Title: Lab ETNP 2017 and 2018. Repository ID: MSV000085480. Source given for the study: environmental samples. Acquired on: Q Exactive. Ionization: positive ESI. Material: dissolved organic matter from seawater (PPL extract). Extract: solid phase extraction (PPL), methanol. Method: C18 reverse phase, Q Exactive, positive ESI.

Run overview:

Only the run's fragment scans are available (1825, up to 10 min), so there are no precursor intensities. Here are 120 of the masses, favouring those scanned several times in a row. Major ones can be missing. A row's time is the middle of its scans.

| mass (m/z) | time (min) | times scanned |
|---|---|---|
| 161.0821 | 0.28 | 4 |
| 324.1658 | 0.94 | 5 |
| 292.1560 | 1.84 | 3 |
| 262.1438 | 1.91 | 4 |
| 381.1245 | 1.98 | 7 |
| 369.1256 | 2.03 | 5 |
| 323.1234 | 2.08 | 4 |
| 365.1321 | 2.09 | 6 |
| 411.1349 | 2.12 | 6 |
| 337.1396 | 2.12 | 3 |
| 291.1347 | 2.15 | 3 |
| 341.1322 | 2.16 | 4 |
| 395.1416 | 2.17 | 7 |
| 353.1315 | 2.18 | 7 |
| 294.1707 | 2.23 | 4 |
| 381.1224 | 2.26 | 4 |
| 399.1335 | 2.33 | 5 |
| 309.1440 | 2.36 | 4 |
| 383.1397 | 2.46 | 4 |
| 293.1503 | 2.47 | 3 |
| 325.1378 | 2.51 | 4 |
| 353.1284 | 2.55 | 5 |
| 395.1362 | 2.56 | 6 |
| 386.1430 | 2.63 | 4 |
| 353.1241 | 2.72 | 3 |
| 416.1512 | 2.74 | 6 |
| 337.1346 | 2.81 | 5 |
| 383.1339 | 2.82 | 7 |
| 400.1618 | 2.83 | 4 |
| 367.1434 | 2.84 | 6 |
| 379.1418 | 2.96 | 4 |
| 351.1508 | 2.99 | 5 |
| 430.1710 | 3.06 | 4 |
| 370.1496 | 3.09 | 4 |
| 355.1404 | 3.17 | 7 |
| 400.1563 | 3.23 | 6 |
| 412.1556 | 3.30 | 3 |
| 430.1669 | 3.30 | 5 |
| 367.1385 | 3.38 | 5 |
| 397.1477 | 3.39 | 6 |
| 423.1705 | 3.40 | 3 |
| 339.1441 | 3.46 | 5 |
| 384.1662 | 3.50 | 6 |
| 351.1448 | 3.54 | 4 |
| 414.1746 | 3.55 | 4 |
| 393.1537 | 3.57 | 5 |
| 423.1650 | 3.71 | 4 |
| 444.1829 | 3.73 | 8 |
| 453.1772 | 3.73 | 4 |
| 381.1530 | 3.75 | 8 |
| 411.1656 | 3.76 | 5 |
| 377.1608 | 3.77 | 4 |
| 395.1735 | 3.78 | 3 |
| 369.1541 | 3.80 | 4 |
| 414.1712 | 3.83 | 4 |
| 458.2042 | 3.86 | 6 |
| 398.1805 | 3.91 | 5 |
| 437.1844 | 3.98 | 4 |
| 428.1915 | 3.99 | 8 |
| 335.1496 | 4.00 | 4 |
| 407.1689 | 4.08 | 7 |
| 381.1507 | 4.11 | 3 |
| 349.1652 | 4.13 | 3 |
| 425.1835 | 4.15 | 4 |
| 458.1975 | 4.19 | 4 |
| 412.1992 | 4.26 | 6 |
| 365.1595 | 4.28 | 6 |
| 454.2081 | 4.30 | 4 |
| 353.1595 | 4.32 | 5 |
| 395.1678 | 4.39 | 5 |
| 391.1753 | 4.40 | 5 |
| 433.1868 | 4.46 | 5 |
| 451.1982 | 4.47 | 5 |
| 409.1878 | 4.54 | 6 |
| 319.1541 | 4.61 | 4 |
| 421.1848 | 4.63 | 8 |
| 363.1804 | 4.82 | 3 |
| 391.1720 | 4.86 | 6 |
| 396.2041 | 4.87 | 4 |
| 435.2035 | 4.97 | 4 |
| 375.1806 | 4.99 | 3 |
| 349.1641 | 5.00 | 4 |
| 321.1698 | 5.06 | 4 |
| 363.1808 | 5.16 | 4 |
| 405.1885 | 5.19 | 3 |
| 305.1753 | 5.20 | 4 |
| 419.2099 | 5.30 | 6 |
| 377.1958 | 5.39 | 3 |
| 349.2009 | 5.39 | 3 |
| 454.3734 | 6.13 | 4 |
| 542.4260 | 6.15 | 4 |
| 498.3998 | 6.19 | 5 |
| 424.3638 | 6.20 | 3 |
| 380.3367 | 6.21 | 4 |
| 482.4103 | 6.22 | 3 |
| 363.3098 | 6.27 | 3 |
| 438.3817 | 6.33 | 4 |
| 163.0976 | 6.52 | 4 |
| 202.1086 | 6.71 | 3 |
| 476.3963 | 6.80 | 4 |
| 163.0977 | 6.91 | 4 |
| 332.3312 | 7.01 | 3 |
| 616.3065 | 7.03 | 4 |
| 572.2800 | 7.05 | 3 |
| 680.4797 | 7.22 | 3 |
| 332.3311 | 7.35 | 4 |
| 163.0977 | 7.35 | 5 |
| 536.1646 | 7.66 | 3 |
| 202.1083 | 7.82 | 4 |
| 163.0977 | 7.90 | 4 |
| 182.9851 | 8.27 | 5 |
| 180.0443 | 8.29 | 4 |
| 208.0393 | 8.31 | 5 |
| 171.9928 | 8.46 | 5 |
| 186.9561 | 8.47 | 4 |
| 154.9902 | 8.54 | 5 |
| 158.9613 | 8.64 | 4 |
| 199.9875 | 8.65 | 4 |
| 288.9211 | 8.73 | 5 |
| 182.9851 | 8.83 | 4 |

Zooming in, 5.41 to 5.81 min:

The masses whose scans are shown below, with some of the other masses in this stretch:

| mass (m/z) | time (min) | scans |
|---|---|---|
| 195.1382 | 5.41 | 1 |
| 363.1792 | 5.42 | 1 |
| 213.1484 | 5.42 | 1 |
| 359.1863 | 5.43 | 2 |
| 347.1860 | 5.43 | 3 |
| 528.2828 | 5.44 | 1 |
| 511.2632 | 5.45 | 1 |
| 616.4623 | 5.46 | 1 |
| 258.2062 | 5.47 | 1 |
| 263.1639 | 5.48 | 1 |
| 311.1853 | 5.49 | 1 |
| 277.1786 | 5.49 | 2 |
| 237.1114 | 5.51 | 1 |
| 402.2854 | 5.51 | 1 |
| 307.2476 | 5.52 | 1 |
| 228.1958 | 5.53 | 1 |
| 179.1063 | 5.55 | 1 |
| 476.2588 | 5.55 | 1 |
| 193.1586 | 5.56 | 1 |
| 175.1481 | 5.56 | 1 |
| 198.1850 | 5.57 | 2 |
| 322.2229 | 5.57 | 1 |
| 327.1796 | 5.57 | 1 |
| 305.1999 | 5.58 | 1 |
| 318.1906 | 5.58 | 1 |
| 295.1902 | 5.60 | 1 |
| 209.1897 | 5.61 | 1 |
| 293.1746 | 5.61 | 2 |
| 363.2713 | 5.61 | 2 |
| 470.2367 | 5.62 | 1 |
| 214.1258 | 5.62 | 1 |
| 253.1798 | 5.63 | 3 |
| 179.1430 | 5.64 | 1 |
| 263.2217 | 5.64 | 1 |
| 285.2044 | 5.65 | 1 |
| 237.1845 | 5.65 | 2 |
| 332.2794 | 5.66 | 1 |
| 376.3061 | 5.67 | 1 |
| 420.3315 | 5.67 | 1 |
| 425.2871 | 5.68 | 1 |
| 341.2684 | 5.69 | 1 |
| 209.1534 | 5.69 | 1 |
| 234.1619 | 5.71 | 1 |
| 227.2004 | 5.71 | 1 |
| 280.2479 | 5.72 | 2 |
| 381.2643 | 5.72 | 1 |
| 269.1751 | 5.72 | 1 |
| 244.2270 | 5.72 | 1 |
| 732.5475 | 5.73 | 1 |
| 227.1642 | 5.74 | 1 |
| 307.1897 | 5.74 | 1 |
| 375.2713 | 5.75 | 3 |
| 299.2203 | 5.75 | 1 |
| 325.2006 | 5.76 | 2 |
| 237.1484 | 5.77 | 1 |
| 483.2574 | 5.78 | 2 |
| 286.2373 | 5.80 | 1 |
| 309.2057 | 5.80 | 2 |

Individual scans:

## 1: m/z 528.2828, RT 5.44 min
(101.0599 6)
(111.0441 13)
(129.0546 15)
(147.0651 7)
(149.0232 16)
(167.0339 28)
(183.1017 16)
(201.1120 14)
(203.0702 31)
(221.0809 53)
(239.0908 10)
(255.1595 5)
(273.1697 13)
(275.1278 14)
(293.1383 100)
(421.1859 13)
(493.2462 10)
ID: [M+NH4]+ of C26H38O10; a weak lead is O=C(CCCCC(=O)OCCCCOC(=O)c1ccc(C(=O)OCCCCO)cc1)OCCCCO or something close to it.
Chance of each structure for C26H38O10 [M+NH4]+:
  10% O=C(CCCCC(=O)OCCCCOC(=O)c1ccc(C(=O)OCCCCO)cc1)OCCCCO
  90% none of these
Peaks:
  101.0599 = C5H9O2+
  111.0441 = C6H7O2+
  129.0546 = C6H9O3+
  147.0651 = C6H11O4+
  149.0232 = C8H5O3+
  167.0339 = C8H7O4+
  183.1017 = C10H15O3+
  201.1120 = C10H17O4+
  203.0702 = C12H11O3+
  221.0809 = C12H13O4+
  239.0908 = C12H15O5+
  255.1595 = C14H23O4+
  273.1697 = C14H25O5+
  275.1278 = C16H19O4+
  293.1383 = C16H21O5+

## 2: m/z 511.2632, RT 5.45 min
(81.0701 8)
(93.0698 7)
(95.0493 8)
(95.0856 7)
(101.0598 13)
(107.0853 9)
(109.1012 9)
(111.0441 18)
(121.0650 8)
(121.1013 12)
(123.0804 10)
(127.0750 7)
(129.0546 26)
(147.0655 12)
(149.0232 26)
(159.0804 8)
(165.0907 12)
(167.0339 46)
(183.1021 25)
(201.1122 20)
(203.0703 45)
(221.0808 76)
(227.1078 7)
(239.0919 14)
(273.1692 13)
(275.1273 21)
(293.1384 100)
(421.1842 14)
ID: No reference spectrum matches. Ranked ion formulas (unconfirmed): C25H39N2O9+ 0.09. Low-mass fragments fit 147.0655 C6H11O4+, 129.0546 C6H9O3+, 123.0804 C8H11O+, 121.1013 C9H13+, 121.0650 C8H9O+, 111.0441 C6H7O2+, 109.1012 C8H13+, 107.0853 C8H11+, 101.0598 C5H9O2+, 95.0856 C7H11+, 95.0493 C6H7O+, 93.0698 C7H9+, 81.0701 C6H9+.

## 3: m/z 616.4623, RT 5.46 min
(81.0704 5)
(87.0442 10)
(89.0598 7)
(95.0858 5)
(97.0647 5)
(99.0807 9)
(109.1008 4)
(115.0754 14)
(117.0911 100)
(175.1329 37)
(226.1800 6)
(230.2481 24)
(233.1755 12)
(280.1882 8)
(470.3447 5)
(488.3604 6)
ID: Composition C30H66NO11+; not identified further. Likely class: Organooxygen compounds.
Peaks:
  81.0704 = C6H9+
  87.0442 = C4H7O2+
  89.0598 = C4H9O2+
  95.0858 = C7H11+
  97.0647 = C6H9O+
  99.0807 = C6H11O+
  109.1008 = C8H13+
  115.0754 = C6H11O2+
  117.0911 = C6H13O2+
  175.1329 = C9H19O3+
  226.1800 = C13H24NO2+
  230.2481 = C14H32NO+
  233.1755 = C12H25O4+

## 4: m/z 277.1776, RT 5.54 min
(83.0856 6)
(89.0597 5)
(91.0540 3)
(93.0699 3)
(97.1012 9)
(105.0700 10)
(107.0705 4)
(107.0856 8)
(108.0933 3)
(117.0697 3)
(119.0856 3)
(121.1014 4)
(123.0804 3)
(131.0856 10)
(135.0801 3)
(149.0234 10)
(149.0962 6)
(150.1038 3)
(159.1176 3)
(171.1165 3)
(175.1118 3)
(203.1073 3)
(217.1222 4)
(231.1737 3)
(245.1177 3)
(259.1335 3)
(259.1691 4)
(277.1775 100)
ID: Composition C15H26NaO3+; not identified further. This ion alone may not settle the call.
Peaks:
  83.0856 = C6H11+
  91.0540 = C7H7+
  93.0699 = C7H9+
  97.1012 = C7H13+
  105.0700 = C8H9+
  107.0705 = C4H11O3+
  107.0856 = C8H11+
  117.0697 = C9H9+
  119.0856 = C9H11+
  121.1014 = C9H13+
  123.0804 = C8H11O+
  131.0856 = C10H11+
  135.0801 = C9H11O+
  149.0962 = C10H13O+
  150.1038 = C10H14O+•
  159.1176 = C12H15+
  171.1165 = C13H15+
  175.1118 = C12H15O+
  277.1775 = C15H26NaO3+ (precursor)

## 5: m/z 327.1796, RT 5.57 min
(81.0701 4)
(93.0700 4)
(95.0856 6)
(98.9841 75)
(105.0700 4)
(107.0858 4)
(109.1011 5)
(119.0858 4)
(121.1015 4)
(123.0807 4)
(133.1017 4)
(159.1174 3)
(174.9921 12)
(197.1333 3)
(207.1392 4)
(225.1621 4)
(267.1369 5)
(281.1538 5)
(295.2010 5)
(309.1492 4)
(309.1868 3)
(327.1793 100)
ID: Composition C17H27O6+; not identified further. This scan alone may not settle the call.

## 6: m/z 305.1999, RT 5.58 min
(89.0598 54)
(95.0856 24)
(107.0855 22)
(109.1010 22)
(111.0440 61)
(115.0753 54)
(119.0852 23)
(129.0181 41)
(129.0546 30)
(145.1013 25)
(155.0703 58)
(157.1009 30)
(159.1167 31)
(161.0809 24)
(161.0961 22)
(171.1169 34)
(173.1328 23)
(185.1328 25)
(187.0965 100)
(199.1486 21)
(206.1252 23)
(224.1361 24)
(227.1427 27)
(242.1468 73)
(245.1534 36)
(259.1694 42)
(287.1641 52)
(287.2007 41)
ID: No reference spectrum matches. No confident formula. Low-mass fragments fit 173.1328 C13H17+, 171.1169 C13H15+, 159.1167 C12H15+, 157.1009 C12H13+, 145.1013 C11H13+, 119.0852 C9H11+, 115.0753 C6H11O2+, 109.1010 C8H13+, 107.0855 C8H11+, 95.0856 C7H11+, 89.0598 C4H9O2+. Often a marker: 89.0598 (polyethylene glycol unit); isomers are possible.

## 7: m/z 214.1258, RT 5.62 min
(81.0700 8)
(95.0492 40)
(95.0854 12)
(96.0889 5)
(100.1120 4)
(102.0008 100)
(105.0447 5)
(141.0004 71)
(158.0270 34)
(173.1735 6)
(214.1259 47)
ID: Likely Octhilinone, CCCCCCCCn1sccc1=O (C11H19NOS, [M+H]+).
Chance of each structure for C11H19NOS [M+H]+:
  82% Octhilinone, CCCCCCCCn1sccc1=O
  18% none of these
Peaks:
  81.0700 = C6H9+
  95.0492 = C6H7O+
  95.0854 = C7H11+
  100.1120 = C6H14N+
  102.0008 = C3H4NOS+
  214.1259 = C11H20NOS+ (precursor)

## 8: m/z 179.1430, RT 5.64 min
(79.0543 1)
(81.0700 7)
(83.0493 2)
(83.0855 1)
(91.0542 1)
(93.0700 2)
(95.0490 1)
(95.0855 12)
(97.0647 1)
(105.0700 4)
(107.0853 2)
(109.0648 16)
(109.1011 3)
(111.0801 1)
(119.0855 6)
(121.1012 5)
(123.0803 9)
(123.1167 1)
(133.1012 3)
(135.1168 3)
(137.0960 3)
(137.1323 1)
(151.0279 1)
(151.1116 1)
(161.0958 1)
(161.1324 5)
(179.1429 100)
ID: Composition C12H19O+; not identified further.
Peaks:
  79.0543 = C6H7+
  81.0700 = C6H9+ (C6H10O lost)
  83.0493 = C5H7O+ (C7H12 lost)
  83.0855 = C6H11+ (C6H8O lost)
  91.0542 = C7H7+ (C5H12O lost)
  93.0700 = C7H9+ (C5H10O lost)
  95.0490 = C6H7O+ (C6H12 lost)
  95.0855 = C7H11+ (C5H8O lost)
  97.0647 = C6H9O+ (C6H10 lost)
  105.0700 = C8H9+ (C4H10O lost)
  107.0853 = C8H11+ (C4H8O lost)
  109.0648 = C7H9O+ (C5H10 lost)
  109.1011 = C8H13+ (C4H6O lost)
  111.0801 = C7H11O+ (C5H8 lost)
  119.0855 = C9H11+ (C3H8O lost)
  121.1012 = C9H13+ (C3H6O lost)
  123.0803 = C8H11O+ (C4H8 lost)
  123.1167 = C9H15+ (C3H4O lost)
  133.1012 = C10H13+ (C2H6O lost)
  135.1168 = C10H15+ (C2H4O lost)
  137.0960 = C9H13O+ (C3H6 lost)
  137.1323 = C10H17+ (C2H2O lost)
  151.1116 = C10H15O+ (C2H4 lost)
  161.1324 = C12H17+ (H2O lost)
  179.1429 = C12H19O+ (precursor)

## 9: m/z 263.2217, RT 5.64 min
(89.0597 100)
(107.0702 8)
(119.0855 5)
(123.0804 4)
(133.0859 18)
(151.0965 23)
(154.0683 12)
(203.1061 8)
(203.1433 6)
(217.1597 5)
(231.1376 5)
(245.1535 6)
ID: [M+H]+ of C14H30O4; a weak lead is 2-[2-(2-octoxyethoxy)ethoxy]ethanol, CCCCCCCCOCCOCCOCCO or something close to it. Likely class: Organooxygen compounds.
Chance of each structure for C14H30O4 [M+H]+:
  20% 2-[2-(2-octoxyethoxy)ethoxy]ethanol, CCCCCCCCOCCOCCOCCO
  80% none of these
Peaks:
  107.0702 = C4H11O3+
  119.0855 = C9H11+
  123.0804 = C8H11O+
  151.0965 = C6H15O4+

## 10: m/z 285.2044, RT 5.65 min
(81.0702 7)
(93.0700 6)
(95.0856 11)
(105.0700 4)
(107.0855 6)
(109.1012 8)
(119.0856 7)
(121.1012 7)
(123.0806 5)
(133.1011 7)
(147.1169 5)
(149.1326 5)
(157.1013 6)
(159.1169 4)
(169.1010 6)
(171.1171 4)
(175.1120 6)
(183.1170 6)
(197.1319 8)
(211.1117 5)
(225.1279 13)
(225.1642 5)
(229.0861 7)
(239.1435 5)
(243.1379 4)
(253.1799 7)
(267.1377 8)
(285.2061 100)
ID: Appears at about the same time as scan 9, and the two masses fit one molecule, C14H30O4, as [M+H]+ there and [M+Na]+ here. Without that clue: Ion formula probably C16H29O4+. This scan alone may not settle the call.
Peaks:
  81.0702 = C6H9+
  93.0700 = C7H9+
  95.0856 = C7H11+
  105.0700 = C8H9+
  107.0855 = C8H11+
  109.1012 = C8H13+
  119.0856 = C9H11+
  121.1012 = C9H13+
  123.0806 = C8H11O+
  133.1011 = C10H13+
  147.1169 = C11H15+
  149.1326 = C11H17+
  169.1010 = C13H13+
  171.1171 = C13H15+
  183.1170 = C14H15+
  197.1319 = C15H17+
  253.1799 = C15H25O3+ (CH4O lost)
  285.2061 = C16H29O4+ (precursor)

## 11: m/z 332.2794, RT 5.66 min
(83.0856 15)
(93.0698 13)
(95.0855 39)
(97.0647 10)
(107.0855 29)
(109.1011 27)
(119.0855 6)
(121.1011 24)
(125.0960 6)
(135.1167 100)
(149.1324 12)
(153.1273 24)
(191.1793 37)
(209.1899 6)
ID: Ion C18H38NO4+, likely [M+NH4]+ of C18H34O4; structure open.
Chance of each structure for C18H34O4 [M+NH4]+:
  29% CC(C)CC(C)(C#CC(C)(CC(C)C)OCCO)OCCO
  71% none of these
Peaks:
  83.0856 = C6H11+
  93.0698 = C7H9+
  95.0855 = C7H11+
  97.0647 = C6H9O+
  107.0855 = C8H11+
  109.1011 = C8H13+
  119.0855 = C9H11+
  121.1011 = C9H13+
  125.0960 = C8H13O+
  135.1167 = C10H15+
  149.1324 = C11H17+
  153.1273 = C10H17O+

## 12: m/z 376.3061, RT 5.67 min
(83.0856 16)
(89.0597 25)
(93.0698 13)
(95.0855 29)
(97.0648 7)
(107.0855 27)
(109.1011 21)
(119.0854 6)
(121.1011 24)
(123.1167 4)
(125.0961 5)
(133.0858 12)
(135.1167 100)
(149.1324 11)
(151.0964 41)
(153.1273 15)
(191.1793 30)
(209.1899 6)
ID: Ion C20H42NO5+, likely [M+NH4]+ of C20H38O5; structure open.
Peaks:
  83.0856 = C6H11+
  93.0698 = C7H9+
  95.0855 = C7H11+
  97.0648 = C6H9O+
  107.0855 = C8H11+
  109.1011 = C8H13+
  119.0854 = C9H11+
  121.1011 = C9H13+
  123.1167 = C9H15+
  125.0961 = C8H13O+
  135.1167 = C10H15+
  149.1324 = C11H17+
  151.0964 = C6H15O4+
  153.1273 = C10H17O+
  191.1793 = C14H23+

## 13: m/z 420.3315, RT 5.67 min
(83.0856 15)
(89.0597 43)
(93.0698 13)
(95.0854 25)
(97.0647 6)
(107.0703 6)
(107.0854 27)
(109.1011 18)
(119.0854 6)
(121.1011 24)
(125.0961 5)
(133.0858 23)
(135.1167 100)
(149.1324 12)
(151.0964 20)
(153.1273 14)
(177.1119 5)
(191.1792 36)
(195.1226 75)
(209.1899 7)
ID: Ion C22H46NO6+, likely [M+NH4]+ of C22H42O6; structure open.
Peaks:
  83.0856 = C6H11+
  93.0698 = C7H9+
  95.0854 = C7H11+
  97.0647 = C6H9O+
  107.0703 = C4H11O3+
  107.0854 = C8H11+
  109.1011 = C8H13+
  119.0854 = C9H11+
  121.1011 = C9H13+
  125.0961 = C8H13O+
  135.1167 = C10H15+
  149.1324 = C11H17+
  151.0964 = C6H15O4+
  153.1273 = C10H17O+
  191.1792 = C14H23+
  195.1226 = C8H19O5+
  209.1899 = C14H25O+

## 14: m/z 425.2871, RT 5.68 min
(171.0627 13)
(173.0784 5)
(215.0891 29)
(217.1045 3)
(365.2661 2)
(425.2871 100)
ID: Appears at about the same time as scan 13, and the two masses fit one molecule, C22H42O6, as [M+NH4]+ there and [M+Na]+ here. The ion is then C22H42NaO6+.
Peaks:
  171.0627 = C6H12NaO4+
  173.0784 = C6H14NaO4+
  215.0891 = C8H16NaO5+
  217.1045 = C8H18NaO5+
  365.2661 = C20H38NaO4+ (C2H4O2 lost)
  425.2871 = C22H42NaO6+ (precursor)

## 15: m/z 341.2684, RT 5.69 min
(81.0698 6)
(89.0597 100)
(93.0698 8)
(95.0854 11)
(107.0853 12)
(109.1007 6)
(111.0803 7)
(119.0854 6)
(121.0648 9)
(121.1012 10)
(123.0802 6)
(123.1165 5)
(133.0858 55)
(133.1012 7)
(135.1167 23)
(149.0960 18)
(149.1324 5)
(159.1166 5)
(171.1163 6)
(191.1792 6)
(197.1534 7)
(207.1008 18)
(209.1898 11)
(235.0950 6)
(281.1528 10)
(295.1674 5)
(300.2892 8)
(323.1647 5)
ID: [M+H]+ of C20H36O4; a weak lead is 3-[(Z)-tetradec-9-enoyl]oxyhexanoic acid, CCCCC=CCCCCCCCC(=O)OC(CCC)CC(=O)O or something close to it.
Chance of each structure for C20H36O4 [M+H]+:
  20% 3-[(Z)-tetradec-9-enoyl]oxyhexanoic acid, CCCCC=CCCCCCCCC(=O)OC(CCC)CC(=O)O
  80% none of these
Peaks:
  81.0698 = C6H9+
  93.0698 = C7H9+
  95.0854 = C7H11+
  107.0853 = C8H11+
  109.1007 = C8H13+
  111.0803 = C7H11O+
  119.0854 = C9H11+
  121.0648 = C8H9O+
  121.1012 = C9H13+
  123.0802 = C8H11O+
  123.1165 = C9H15+
  133.1012 = C10H13+
  135.1167 = C10H15+
  149.0960 = C10H13O+
  149.1324 = C11H17+
  159.1166 = C12H15+
  171.1163 = C13H15+
  191.1792 = C14H23+
  197.1534 = C12H21O2+
  209.1898 = C14H25O+

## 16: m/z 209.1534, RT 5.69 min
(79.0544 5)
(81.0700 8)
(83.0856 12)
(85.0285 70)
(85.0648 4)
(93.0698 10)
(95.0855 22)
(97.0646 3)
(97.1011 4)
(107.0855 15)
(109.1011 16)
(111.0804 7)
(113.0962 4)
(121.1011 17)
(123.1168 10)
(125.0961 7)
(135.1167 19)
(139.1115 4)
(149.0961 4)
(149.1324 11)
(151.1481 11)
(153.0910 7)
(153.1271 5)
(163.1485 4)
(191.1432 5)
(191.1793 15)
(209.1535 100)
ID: Composition C13H21O2+; not identified further. This scan alone may not settle the call.
Peaks:
  79.0544 = C6H7+
  81.0700 = C6H9+
  83.0856 = C6H11+
  85.0285 = C4H5O2+
  85.0648 = C5H9O+
  93.0698 = C7H9+
  95.0855 = C7H11+
  97.0646 = C6H9O+
  97.1011 = C7H13+
  107.0855 = C8H11+
  109.1011 = C8H13+
  111.0804 = C7H11O+ (C6H10O lost)
  113.0962 = C7H13O+ (C6H8O lost)
  121.1011 = C9H13+ (C4H8O2 lost)
  123.1168 = C9H15+ (C4H6O2 lost)
  125.0961 = C8H13O+ (C5H8O lost)
  135.1167 = C10H15+ (C3H6O2 lost)
  139.1115 = C9H15O+ (C4H6O lost)
  149.0961 = C10H13O+ (C3H8O lost)
  149.1324 = C11H17+ (C2H4O2 lost)
  151.1481 = C11H19+ (C2H2O2 lost)
  153.0910 = C9H13O2+ (C4H8 lost)
  153.1271 = C10H17O+ (C3H4O lost)
  163.1485 = C12H19+ (CH2O2 lost)
  191.1432 = C13H19O+ (H2O lost)
  209.1535 = C13H21O2+ (precursor)

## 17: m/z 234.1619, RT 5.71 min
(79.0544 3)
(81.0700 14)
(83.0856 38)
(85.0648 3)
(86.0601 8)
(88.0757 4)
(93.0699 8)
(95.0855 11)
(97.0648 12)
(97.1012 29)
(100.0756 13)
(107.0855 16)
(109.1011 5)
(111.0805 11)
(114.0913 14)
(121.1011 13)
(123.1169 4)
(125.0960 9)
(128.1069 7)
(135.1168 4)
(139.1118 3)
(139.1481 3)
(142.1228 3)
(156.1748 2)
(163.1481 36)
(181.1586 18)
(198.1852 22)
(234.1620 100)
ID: [M+H]+ of C12H24ClNO; a weak lead is 12-chlorododecanamide, NC(=O)CCCCCCCCCCCCl or something close to it.
Peaks:
  79.0544 = C6H7+
  81.0700 = C6H9+
  83.0856 = C6H11+
  85.0648 = C5H9O+
  86.0601 = C4H8NO+
  88.0757 = C4H10NO+
  93.0699 = C7H9+
  95.0855 = C7H11+
  97.0648 = C6H9O+
  97.1012 = C7H13+
  100.0756 = C5H10NO+
  107.0855 = C8H11+
  109.1011 = C8H13+
  111.0805 = C7H11O+
  114.0913 = C6H12NO+
  121.1011 = C9H13+
  123.1169 = C9H15+
  125.0960 = C8H13O+
  128.1069 = C7H14NO+
  139.1481 = C10H19+ (C2H6ClNO lost)
  142.1228 = C8H16NO+ (C4H9Cl lost)
  156.1748 = C10H22N+ (C2H3ClO lost)
  198.1852 = C12H24NO+ (HCl lost)
  234.1620 = C12H25ClNO+ (precursor)

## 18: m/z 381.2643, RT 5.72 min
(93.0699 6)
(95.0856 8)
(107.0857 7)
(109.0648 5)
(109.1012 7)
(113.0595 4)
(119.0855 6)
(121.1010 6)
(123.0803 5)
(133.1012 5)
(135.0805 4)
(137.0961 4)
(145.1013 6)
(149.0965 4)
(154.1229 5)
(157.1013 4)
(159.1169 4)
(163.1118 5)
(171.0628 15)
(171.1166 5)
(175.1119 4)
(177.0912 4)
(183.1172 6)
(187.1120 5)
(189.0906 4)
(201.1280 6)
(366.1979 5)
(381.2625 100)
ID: Ion formula probably C22H37O5+.
Peaks:
  93.0699 = C7H9+
  95.0856 = C7H11+
  107.0857 = C8H11+
  109.0648 = C7H9O+
  109.1012 = C8H13+
  113.0595 = C6H9O2+
  119.0855 = C9H11+
  121.1010 = C9H13+
  123.0803 = C8H11O+
  133.1012 = C10H13+
  135.0805 = C9H11O+
  137.0961 = C9H13O+
  145.1013 = C11H13+
  149.0965 = C10H13O+
  157.1013 = C12H13+
  159.1169 = C12H15+
  163.1118 = C11H15O+
  171.1166 = C13H15+
  175.1119 = C12H15O+
  177.0912 = C11H13O2+
  183.1172 = C14H15+
  187.1120 = C13H15O+
  189.0906 = C12H13O2+
  201.1280 = C14H17O+
  381.2625 = C22H37O5+ (precursor)

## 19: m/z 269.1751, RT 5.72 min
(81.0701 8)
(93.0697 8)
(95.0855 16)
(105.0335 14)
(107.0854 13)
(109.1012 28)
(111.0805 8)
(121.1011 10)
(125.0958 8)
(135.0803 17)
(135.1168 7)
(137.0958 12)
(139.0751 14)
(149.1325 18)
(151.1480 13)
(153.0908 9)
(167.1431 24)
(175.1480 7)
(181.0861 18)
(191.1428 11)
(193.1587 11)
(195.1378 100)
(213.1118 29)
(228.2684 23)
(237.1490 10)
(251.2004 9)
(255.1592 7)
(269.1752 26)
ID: Ion C15H25O4+, likely [M+H]+ of C15H24O4; structure open.
Peaks:
  81.0701 = C6H9+
  93.0697 = C7H9+
  95.0855 = C7H11+
  105.0335 = C7H5O+
  107.0854 = C8H11+
  109.1012 = C8H13+
  111.0805 = C7H11O+
  121.1011 = C9H13+
  125.0958 = C8H13O+
  135.0803 = C9H11O+
  135.1168 = C10H15+
  137.0958 = C9H13O+
  139.0751 = C8H11O2+
  149.1325 = C11H17+
  151.1480 = C11H19+
  153.0908 = C9H13O2+
  167.1431 = C11H19O+
  175.1480 = C13H19+ (C2H6O4 lost)
  181.0861 = C10H13O3+ (C5H12O lost)
  191.1428 = C13H19O+ (C2H6O3 lost)
  193.1587 = C13H21O+ (C2H4O3 lost)
  195.1378 = C12H19O2+ (C3H6O2 lost)
  213.1118 = C11H17O4+ (C4H8 lost)
  237.1490 = C14H21O3+ (CH4O lost)
  255.1592 = C14H23O4+ (CH2 lost)
  269.1752 = C15H25O4+ (precursor)

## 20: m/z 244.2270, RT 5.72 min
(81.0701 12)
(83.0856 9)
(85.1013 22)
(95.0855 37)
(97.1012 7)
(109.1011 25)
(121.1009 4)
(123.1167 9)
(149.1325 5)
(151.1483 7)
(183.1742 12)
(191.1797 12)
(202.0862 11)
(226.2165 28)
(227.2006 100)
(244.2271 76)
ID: [M+H]+ of C14H29NO2; a weak lead is N-lauroylethanolamine, CCCCCCCCCCCC(=O)NCCO or something close to it. Likely class: Organonitrogen compounds.
Peaks:
  81.0701 = C6H9+
  83.0856 = C6H11+
  85.1013 = C6H13+
  95.0855 = C7H11+
  97.1012 = C7H13+
  109.1011 = C8H13+
  121.1009 = C9H13+
  123.1167 = C9H15+
  149.1325 = C11H17+
  151.1483 = C11H19+
  183.1742 = C12H23O+ (C2H7NO lost)
  191.1797 = C14H23+ (2 H2O + NH3 lost)
  226.2165 = C14H28NO+ (H2O lost)
  227.2006 = C14H27O2+ (NH3 lost)
  244.2271 = C14H30NO2+ (precursor)

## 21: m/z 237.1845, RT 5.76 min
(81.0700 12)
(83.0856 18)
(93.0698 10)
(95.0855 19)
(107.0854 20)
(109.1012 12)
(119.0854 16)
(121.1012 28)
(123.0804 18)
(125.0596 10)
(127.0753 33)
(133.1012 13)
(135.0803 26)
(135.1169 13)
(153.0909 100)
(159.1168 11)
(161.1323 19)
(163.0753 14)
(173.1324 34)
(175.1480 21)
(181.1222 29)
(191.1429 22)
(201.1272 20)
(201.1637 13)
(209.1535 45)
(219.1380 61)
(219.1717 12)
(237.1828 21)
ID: Ion C15H25O2+, likely [M+H]+ of C15H24O2; structure open.
Peaks:
  81.0700 = C6H9+
  83.0856 = C6H11+
  93.0698 = C7H9+
  95.0855 = C7H11+
  107.0854 = C8H11+
  109.1012 = C8H13+
  119.0854 = C9H11+
  121.1012 = C9H13+
  123.0804 = C8H11O+
  125.0596 = C7H9O2+
  127.0753 = C7H11O2+
  133.1012 = C10H13+
  135.0803 = C9H11O+
  135.1169 = C10H15+
  153.0909 = C9H13O2+ (C6H12 lost)
  159.1168 = C12H15+
  161.1323 = C12H17+ (C3H8O2 lost)
  173.1324 = C13H17+
  175.1480 = C13H19+ (C2H6O2 lost)
  181.1222 = C11H17O2+ (C4H8 lost)
  191.1429 = C13H19O+ (C2H6O lost)
  201.1637 = C15H21+ (2 H2O lost)
  209.1535 = C13H21O2+ (C2H4 lost)
  237.1828 = C15H25O2+ (precursor)

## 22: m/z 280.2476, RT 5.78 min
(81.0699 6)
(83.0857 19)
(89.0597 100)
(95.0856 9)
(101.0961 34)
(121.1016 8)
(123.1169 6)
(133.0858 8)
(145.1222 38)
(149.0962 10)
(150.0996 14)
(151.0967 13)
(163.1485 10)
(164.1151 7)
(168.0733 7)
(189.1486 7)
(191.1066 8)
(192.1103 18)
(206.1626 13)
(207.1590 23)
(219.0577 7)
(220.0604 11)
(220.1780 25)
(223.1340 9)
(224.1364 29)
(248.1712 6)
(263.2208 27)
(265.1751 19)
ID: Comes out with scan 9, and together they fit one molecule, C14H30O4, as [M+H]+ there and [M+NH4]+ here. That would make the ion C14H34NO4+.
Peaks:
  81.0699 = C6H9+
  83.0857 = C6H11+
  95.0856 = C7H11+
  101.0961 = C6H13O+
  121.1016 = C9H13+
  123.1169 = C9H15+
  145.1222 = C8H17O2+
  151.0967 = C6H15O4+
  163.1485 = C12H19+
  207.1590 = C10H23O4+ (C4H11N lost)
  263.2208 = C14H31O4+ (NH3 lost)

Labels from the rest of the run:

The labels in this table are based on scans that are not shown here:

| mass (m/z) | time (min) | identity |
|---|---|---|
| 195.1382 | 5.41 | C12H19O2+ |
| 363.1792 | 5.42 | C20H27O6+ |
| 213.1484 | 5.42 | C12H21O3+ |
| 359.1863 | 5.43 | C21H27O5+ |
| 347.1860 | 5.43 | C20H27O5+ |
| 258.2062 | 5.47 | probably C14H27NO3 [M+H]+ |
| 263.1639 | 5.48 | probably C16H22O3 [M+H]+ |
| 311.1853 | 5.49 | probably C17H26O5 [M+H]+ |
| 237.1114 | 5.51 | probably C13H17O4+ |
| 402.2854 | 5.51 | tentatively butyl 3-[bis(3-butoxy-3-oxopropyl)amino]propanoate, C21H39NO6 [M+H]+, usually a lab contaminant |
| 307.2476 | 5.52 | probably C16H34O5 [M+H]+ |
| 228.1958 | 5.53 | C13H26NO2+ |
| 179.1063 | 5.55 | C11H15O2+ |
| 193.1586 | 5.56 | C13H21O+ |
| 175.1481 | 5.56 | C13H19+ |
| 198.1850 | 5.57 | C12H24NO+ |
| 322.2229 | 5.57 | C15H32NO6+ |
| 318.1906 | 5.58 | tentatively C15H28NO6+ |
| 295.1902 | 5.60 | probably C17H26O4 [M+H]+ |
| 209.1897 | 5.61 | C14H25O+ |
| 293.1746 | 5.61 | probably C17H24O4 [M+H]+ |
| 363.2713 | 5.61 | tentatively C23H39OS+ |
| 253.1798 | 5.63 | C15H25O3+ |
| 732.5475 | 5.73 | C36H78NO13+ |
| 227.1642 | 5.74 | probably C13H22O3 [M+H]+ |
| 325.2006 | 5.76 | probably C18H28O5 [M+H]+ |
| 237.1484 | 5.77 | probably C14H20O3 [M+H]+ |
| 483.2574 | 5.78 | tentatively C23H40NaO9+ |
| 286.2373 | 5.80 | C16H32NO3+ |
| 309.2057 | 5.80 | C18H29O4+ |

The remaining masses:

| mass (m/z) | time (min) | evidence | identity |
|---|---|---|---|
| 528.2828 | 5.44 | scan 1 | tentatively O=C(CCCCC(=O)OCCCCOC(=O)c1ccc(C(=O)OCCCCO)cc1)OCCCCO or an isomer, C26H38O10 [M+NH4]+, usually a lab contaminant |
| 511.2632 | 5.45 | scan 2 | unassigned |
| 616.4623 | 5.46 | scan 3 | C30H66NO11+ |
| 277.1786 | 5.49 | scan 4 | probably C15H26NaO3+ |
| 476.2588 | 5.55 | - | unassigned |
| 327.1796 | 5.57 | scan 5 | probably C17H27O6+ |
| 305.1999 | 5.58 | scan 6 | unassigned |
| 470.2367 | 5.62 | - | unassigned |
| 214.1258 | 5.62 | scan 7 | likely Octhilinone, C11H19NOS [M+H]+, usually a lab contaminant |
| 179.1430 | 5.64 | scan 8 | C12H19O+ |
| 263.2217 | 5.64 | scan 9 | tentatively 2-[2-(2-octoxyethoxy)ethoxy]ethanol or an isomer, C14H30O4 [M+H]+, usually a lab contaminant |
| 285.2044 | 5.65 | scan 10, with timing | tentatively C16H29O4+, though it may just be [M+Na]+ of the molecule that gives 263.2217 (tentatively 2-[2-(2-octoxyethoxy)ethoxy]ethanol or an isomer), usually a lab contaminant |
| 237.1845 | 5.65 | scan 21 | probably C15H24O2 [M+H]+ |
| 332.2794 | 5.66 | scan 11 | probably C18H34O4 [M+NH4]+ |
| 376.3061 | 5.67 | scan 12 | probably C20H38O5 [M+NH4]+ |
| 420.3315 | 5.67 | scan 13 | probably C22H42O6 [M+NH4]+ |
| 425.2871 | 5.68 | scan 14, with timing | probably [M+Na]+ of the molecule that gives 420.3315 (C22H42O6) |
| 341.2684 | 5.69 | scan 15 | tentatively 3-[(Z)-tetradec-9-enoyl]oxyhexanoic acid or an isomer, C20H36O4 [M+H]+ |
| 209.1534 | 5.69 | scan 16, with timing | probably [M+H-H2O]+ of the molecule that gives 227.1642 (C13H22O3) |
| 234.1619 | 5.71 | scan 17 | tentatively 12-chlorododecanamide or an isomer, C12H24ClNO [M+H]+ |
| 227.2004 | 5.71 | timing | probably [M+H-NH3]+ of the molecule that gives 244.2270 (tentatively N-lauroylethanolamine or an isomer) |
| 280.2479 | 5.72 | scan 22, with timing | probably [M+NH4]+ of the molecule that gives 263.2217 (tentatively 2-[2-(2-octoxyethoxy)ethoxy]ethanol or an isomer), usually a lab contaminant |
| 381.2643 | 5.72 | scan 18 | tentatively C22H37O5+ |
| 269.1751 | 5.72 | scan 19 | probably C15H24O4 [M+H]+ |
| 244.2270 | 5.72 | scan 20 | tentatively N-lauroylethanolamine or an isomer, C14H29NO2 [M+H]+ |
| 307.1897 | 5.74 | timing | probably [M+H-H2O]+ of the molecule that gives 325.2006 (C18H28O5) |
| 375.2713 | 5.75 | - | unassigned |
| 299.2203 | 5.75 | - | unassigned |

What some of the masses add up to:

- At 5.64 min, 2 masses probably come from one molecule, tentatively 2-[2-(2-octoxyethoxy)ethoxy]ethanol or an isomer (C14H30O4), usually a lab contaminant: 263.2217 [M+H]+ and 280.2479 [M+NH4]+.
- At 5.67 min, 2 masses probably come from one molecule, C22H42O6: 420.3315 [M+NH4]+ and 425.2871 [M+Na]+.
- At 5.72 min, 2 masses probably come from one molecule, tentatively N-lauroylethanolamine or an isomer (C14H29NO2): 244.2270 [M+H]+ and 227.2004 [M+H-NH3]+.
- At 5.74 min, 2 masses probably come from one molecule, C13H22O3: 227.1642 [M+H]+ and 209.1534 [M+H-H2O]+.
- At 5.76 min, 2 masses probably come from one molecule, C18H28O5: 325.2006 [M+H]+ and 307.1897 [M+H-H2O]+.